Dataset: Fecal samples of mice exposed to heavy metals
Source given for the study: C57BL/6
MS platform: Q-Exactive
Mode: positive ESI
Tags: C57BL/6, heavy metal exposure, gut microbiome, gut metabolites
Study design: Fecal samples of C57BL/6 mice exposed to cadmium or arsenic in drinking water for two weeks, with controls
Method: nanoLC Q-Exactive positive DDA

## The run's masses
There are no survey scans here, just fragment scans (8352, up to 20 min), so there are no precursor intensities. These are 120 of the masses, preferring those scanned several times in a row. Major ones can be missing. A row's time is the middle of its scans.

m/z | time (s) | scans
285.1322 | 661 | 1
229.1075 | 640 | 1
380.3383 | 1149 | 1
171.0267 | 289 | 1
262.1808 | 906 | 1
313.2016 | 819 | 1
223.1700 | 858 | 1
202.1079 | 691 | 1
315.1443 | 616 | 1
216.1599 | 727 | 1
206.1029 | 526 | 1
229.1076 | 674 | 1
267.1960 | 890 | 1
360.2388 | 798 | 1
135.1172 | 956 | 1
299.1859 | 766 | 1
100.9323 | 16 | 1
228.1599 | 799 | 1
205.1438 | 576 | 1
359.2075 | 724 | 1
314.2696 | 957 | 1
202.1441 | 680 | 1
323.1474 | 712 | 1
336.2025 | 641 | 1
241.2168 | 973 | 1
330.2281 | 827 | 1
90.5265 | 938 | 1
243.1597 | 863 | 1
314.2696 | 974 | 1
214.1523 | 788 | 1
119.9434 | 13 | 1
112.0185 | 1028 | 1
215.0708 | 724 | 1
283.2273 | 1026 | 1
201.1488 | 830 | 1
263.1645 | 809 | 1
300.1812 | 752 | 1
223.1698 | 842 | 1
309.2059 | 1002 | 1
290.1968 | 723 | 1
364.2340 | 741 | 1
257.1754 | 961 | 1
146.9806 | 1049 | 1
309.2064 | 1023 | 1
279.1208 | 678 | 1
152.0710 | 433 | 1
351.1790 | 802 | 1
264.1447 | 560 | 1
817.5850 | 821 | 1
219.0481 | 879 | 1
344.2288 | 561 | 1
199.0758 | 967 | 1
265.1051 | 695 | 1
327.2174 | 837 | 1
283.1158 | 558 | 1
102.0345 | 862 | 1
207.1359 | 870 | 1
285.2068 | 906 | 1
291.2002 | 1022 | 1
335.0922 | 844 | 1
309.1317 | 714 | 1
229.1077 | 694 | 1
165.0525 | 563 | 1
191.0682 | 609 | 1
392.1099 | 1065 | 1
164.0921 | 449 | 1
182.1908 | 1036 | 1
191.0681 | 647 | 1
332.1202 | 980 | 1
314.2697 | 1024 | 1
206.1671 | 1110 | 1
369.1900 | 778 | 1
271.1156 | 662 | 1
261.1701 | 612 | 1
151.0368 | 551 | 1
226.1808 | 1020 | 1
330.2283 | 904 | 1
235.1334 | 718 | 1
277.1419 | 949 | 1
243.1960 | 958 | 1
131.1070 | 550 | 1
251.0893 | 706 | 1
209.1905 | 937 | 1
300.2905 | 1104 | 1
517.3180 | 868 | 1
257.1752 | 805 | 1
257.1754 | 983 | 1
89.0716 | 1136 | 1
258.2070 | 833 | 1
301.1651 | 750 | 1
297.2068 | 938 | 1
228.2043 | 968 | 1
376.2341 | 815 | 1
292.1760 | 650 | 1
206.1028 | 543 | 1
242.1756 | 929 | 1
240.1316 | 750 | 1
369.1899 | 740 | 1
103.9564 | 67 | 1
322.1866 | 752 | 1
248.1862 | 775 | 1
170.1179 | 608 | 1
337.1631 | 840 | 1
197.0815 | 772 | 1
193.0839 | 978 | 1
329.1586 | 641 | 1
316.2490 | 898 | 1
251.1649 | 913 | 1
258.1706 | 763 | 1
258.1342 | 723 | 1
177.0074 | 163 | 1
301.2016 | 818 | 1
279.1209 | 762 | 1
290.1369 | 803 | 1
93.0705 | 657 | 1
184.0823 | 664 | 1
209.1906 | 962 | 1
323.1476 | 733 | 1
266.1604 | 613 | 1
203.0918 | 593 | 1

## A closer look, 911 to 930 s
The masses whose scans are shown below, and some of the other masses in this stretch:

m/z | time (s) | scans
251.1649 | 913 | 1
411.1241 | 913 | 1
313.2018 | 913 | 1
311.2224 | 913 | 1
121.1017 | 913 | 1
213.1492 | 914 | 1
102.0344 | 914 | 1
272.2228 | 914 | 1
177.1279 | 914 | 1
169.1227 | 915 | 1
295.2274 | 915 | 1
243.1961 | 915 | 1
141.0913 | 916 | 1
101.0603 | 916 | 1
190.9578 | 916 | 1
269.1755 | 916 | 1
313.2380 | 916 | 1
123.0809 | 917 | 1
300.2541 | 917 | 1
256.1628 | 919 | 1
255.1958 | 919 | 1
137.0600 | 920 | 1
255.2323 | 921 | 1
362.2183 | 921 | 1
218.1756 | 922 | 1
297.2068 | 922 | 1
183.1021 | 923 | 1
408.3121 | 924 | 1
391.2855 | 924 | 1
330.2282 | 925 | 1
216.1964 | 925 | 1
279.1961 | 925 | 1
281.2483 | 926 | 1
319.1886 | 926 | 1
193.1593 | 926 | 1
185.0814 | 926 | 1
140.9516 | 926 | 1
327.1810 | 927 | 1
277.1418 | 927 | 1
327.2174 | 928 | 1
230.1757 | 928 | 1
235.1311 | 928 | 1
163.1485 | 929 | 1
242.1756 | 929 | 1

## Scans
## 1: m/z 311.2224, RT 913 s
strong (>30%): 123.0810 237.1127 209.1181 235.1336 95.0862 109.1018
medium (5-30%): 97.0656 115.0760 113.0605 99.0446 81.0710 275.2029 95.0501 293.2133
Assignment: Composition C18H31O4+; not identified further.

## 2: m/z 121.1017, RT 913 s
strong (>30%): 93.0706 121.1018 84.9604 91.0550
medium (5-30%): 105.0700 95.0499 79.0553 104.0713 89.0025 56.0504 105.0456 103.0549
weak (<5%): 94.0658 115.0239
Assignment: Composition C9H13+; not identified further.
Ranked candidates for C9H14O [M+H-H2O]+:
- 2-methylocta-3,5,7-trien-2-ol, C=CC=CC=CC(C)(C)O: 0.06
- nona-3,5,7-trien-2-ol, CC=CC=CC=CC(C)O: 0.06
- 2,6-dimethylhept-5-en-3-yn-2-ol, CC(C)=CC#CC(C)(C)O: 0.04
- not listed: 0.84

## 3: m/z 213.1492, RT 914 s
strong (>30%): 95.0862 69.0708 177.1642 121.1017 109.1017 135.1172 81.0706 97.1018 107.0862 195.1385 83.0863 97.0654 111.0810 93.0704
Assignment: Composition C12H21O3+; not identified further.

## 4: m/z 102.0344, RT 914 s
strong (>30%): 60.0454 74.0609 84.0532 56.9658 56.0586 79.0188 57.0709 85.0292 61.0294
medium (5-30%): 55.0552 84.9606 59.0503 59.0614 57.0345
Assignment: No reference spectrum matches. No confident formula.

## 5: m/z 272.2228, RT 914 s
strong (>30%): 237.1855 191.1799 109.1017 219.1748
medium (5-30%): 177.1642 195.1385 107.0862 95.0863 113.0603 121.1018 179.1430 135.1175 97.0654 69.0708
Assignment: Composition C15H30NO3+; not identified further.

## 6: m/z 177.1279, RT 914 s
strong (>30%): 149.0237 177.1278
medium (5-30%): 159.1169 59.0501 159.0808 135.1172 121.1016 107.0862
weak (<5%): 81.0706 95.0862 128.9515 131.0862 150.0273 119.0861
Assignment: Composition C12H17O+; not identified further. A better scan would help confirm this. Much of the strong signal is not assigned to this ion.

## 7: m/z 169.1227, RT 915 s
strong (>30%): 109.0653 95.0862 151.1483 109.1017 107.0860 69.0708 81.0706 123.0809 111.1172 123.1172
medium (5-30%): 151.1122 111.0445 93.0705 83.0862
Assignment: Ion C10H17O2+, likely [M+H]+ of C10H16O2; structure open.
Ranked candidates for C10H16O2 [M+H]+:
- Chrysanthemic acid, CC(C)=CC1C(C(=O)O)C1(C)C: 0.04
- Geranic acid, CC(C)=CCCC(C)=CC(=O)O: 0.04
- jasmolactone, CC=CCCC1CCCC(=O)O1: 0.04
- not listed: 0.88

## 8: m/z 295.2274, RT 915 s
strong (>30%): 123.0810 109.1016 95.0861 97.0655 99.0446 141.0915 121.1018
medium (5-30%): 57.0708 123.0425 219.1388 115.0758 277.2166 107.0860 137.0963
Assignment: Composition C18H31O3+; not identified further.

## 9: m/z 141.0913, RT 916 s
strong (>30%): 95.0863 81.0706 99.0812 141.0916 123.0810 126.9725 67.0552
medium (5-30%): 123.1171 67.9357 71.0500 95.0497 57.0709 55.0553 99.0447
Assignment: Composition C8H13O2+; not identified further.

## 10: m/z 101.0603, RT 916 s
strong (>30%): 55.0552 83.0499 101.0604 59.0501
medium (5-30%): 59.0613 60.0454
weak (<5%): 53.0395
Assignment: Composition C5H9O2+; not identified further. Class: Lactones. Possibly formed in the source.

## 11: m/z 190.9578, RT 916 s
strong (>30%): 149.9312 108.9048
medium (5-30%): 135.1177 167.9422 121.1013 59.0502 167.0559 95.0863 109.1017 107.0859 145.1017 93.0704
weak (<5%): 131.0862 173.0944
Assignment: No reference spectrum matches. No confident formula.

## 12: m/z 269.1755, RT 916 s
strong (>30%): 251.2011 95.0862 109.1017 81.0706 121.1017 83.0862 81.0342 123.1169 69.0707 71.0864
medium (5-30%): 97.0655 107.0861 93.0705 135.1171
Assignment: Composition C15H25O4+; not identified further.

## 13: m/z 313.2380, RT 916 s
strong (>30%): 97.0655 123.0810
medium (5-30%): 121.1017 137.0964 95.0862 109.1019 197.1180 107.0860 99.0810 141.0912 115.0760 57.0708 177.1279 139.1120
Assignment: Composition C18H33O4+; not identified further.

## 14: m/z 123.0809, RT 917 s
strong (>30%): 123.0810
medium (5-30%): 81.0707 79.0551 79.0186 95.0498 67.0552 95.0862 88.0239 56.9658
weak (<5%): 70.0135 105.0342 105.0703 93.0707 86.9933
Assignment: Ion C8H11O+, likely [M+H]+ of C8H10O; structure open.
Ranked candidates for C8H10O [M+H]+:
- 4-Ethylphenol, CCc1ccc(O)cc1: 0.07
- 1-Phenylethanol, CC(O)c1ccccc1: 0.07
- 2-Ethylphenol, CCc1ccccc1O: 0.04
- 2-Methylbenzyl alcohol, Cc1ccccc1CO: 0.03
- not listed: 0.79

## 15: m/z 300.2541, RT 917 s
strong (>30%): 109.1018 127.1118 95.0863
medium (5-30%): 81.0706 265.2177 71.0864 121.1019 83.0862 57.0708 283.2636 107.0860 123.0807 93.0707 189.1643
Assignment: Ion C17H34NO3+, likely [M+NH4]+ of C17H30O3; structure open.

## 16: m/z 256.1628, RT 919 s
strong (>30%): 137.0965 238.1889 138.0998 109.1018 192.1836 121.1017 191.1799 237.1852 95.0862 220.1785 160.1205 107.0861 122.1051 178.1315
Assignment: Tentative composition C14H23O4+. The selected precursor is its M+1 isotope peak.

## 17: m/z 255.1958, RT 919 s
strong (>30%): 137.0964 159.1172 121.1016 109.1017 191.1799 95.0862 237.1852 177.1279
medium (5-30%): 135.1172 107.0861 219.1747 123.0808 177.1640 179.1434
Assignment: Composition C15H27O3+; not identified further.

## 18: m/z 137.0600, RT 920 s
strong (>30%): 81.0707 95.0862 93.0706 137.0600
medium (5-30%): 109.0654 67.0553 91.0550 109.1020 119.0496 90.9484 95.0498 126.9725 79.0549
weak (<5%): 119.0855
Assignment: Ion C8H9O2+, likely [M+H]+ of C8H8O2; structure open.

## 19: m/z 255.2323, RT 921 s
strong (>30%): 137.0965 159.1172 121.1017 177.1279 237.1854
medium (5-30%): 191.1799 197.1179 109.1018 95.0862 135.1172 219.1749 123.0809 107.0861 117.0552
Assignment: Ion C16H31O2+, likely [M+H]+ of C16H30O2; structure open.

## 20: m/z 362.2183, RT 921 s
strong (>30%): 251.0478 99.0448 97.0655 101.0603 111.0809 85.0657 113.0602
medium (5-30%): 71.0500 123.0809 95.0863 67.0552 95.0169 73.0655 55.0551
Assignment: Tentative composition C17H32NO7+.
Ranked candidates for C17H28O7 [M+NH4]+:
- Monic acid A, CC(=CC(=O)O)CC1OCC(CC2OC2C(C)C(C)O)C(O)C1O: 0.18
- CC(=CC(=O)O)CC1OCC(C2OC2CC(C)C(C)O)C(O)C1O: 0.03
- not listed: 0.79

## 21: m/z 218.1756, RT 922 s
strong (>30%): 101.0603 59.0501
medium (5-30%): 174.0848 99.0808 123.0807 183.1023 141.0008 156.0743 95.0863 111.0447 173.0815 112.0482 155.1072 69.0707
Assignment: Ion C11H24NO3+, likely [M+NH4]+ of C11H20O3; structure open.

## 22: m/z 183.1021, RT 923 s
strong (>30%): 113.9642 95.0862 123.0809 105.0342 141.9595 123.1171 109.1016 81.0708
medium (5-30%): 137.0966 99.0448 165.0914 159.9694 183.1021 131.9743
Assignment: Ion C10H15O3+, likely [M+H]+ of C10H14O3; structure open.

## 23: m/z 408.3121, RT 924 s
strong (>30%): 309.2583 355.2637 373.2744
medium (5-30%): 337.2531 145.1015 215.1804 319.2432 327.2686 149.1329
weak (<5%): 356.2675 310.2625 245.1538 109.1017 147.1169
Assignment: C24H38O4, [M+NH4]+: 12-Ketolithocholic acid or an isomer (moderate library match). CC(CCC(=O)O)C1CCC2C3CCC4CC(O)CCC4(C)C3CC(=O)C12C. Belongs to Steroids and steroid derivatives.

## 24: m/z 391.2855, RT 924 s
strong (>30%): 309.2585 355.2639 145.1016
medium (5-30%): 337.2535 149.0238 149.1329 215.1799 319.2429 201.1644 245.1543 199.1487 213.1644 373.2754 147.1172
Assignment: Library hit: 12-Ketolithocholic acid; C24H38O4; [M+H]+; CC(CCC(=O)O)C1CCC2C3CCC4CC(O)CCC4(C)C3CC(=O)C12C. (Steroids and steroid derivatives)

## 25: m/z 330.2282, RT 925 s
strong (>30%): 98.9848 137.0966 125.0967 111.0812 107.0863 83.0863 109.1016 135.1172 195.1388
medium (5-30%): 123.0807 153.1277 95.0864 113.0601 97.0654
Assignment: Ion C17H32NO5+, likely [M+NH4]+ of C17H28O5; structure open.

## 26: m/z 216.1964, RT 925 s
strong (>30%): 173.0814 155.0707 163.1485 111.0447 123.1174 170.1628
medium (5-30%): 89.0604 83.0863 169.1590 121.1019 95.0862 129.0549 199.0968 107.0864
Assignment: Ion C12H26NO2+, likely [M+NH4]+ of C12H22O2; structure open.

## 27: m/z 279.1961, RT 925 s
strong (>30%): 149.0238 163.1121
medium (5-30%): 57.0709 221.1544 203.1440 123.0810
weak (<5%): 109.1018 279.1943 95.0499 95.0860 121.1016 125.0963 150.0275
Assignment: Composition C17H27O3+; not identified further.

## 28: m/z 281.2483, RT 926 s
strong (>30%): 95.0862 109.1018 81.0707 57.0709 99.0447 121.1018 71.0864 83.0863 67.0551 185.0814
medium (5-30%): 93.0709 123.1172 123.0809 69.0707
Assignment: Composition C18H33O2+; not identified further.
Ranked candidates for C18H32O2 [M+H]+:
- octadec-9-ene-2,5-dione, CCCCCCCCC=CCCCC(=O)CCC(C)=O: 0.06
- not listed: 0.94

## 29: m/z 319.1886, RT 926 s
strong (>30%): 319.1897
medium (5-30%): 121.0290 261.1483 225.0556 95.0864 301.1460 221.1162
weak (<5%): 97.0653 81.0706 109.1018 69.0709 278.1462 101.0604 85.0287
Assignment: Ion C17H28NaO4+, likely [M+Na]+ of C17H28O4; structure open.

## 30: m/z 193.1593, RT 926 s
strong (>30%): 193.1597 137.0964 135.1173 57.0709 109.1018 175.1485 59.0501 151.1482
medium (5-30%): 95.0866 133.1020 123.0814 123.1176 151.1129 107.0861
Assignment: Ion C13H21O+, likely [M+H]+ of C13H20O; structure open.
Ranked candidates for C13H20O [M+H]+:
- beta-ionone, CC(=O)C=CC1=C(C)CCCC1(C)C: 0.29
- 2-methyl-3-(2,6,6-trimethylcyclohex-2-en-1-yl)prop-2-enal, CC(C=O)=CC1C(C)=CCCC1(C)C: 0.04
- 3a,6-dimethyl-6a-propan-2-yl-3,4-dihydro-1H-pentalen-2-one, CC1=CCC2(C)CC(=O)CC12C(C)C: 0.04
- CC(C)=C1CCC2(C)CC(=O)CC12C: 0.03
- not listed: 0.60

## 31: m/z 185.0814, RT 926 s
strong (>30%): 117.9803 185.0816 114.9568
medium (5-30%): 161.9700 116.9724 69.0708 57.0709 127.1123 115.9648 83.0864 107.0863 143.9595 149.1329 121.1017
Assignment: Tentative composition C9H13O4+. Much of the strong signal is not assigned to this ion.

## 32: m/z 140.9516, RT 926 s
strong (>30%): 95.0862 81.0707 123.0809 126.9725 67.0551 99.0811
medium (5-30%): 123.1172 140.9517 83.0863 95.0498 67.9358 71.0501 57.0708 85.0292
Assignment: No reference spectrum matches. No confident formula.

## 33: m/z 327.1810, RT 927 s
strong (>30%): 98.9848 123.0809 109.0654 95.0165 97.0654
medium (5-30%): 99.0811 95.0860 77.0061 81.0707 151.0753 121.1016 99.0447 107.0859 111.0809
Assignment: Tentative composition C17H27O6+. This ion alone may not settle the call.

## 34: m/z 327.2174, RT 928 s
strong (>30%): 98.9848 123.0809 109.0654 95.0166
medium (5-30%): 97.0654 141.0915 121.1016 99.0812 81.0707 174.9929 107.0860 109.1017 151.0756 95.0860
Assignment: Ion C18H31O5+, likely [M+H]+ of C18H30O5; structure open.

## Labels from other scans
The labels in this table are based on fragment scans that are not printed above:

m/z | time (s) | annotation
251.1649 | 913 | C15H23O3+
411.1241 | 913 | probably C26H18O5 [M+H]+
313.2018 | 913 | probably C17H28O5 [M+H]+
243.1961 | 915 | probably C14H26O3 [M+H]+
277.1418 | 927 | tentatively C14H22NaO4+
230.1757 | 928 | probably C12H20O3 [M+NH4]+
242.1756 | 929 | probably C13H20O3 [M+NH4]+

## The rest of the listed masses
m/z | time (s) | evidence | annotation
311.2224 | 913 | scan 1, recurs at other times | C18H31O4+ (perhaps background, or a peak's tail)
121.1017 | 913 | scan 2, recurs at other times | C9H13+ (perhaps background, or a peak's tail)
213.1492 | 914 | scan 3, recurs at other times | C12H21O3+ (perhaps background, or a peak's tail)
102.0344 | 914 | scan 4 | no label
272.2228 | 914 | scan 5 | C15H30NO3+
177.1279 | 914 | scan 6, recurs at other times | probably C12H17O+ (the spectrum may be mixed) (perhaps background, or a peak's tail)
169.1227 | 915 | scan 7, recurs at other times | probably C10H16O2 [M+H]+ (perhaps background, or a peak's tail)
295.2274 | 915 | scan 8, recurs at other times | C18H31O3+ (perhaps background, or a peak's tail)
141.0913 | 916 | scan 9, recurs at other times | C8H13O2+ (perhaps background, or a peak's tail)
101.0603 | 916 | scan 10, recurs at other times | C5H9O2+ (perhaps background, or a peak's tail)
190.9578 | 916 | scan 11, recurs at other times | no label (perhaps background, or a peak's tail)
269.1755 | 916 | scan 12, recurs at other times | C15H25O4+ (perhaps background, or a peak's tail)
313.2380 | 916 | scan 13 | C18H33O4+
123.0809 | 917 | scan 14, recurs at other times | probably C8H10O [M+H]+ (perhaps background, or a peak's tail)
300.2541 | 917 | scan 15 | probably C17H30O3 [M+NH4]+
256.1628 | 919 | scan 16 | perhaps an isotope peak of C14H23O4+
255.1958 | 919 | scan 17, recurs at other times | C15H27O3+ (perhaps background, or a peak's tail)
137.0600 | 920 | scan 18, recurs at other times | probably C8H8O2 [M+H]+ (perhaps background, or a peak's tail)
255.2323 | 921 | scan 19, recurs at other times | probably C16H30O2 [M+H]+ (perhaps background, or a peak's tail)
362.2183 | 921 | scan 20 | tentatively C17H32NO7+
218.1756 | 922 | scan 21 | probably C11H20O3 [M+NH4]+
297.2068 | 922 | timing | probably [M+H]+ of the molecule that gives 319.1886 (C17H28O4)
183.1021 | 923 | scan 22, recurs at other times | probably C10H14O3 [M+H]+ (perhaps background, or a peak's tail)
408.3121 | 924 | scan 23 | tentatively 12-Ketolithocholic acid or an isomer, C24H38O4 [M+NH4]+
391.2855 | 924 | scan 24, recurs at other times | putatively 12-Ketolithocholic acid, C24H38O4 [M+H]+ (perhaps background, or a peak's tail)
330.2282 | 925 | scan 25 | probably C17H28O5 [M+NH4]+
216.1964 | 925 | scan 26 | probably C12H22O2 [M+NH4]+
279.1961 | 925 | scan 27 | probably C17H27O3+
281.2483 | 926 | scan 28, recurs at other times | C18H33O2+ (perhaps background, or a peak's tail)
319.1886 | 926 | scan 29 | probably C17H28O4 [M+Na]+
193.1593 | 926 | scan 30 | probably C13H20O [M+H]+
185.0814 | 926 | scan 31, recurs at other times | tentatively C9H13O4+ (the spectrum may be mixed) (perhaps background, or a peak's tail)
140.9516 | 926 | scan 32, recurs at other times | no label (perhaps background, or a peak's tail)
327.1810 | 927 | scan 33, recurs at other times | tentatively C17H27O6+ (perhaps background, or a peak's tail)
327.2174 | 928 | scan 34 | probably C18H30O5 [M+H]+
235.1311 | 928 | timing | probably [M+Na]+ of the molecule that gives 230.1757 (C12H20O3)
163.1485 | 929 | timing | probably [M+H-2H2O]+ of the molecule that gives 216.1964 (C12H22O2)

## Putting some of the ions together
- At 925 s, 2 masses probably come from one molecule, C12H22O2: 216.1964 [M+NH4]+ and 163.1485 [M+H-2H2O]+.
- At 926 s, 2 masses probably come from one molecule, C17H28O4: 319.1886 [M+Na]+ and 297.2068 [M+H]+.
- At 928 s, 2 masses probably come from one molecule, C12H20O3: 230.1757 [M+NH4]+ and 235.1311 [M+Na]+.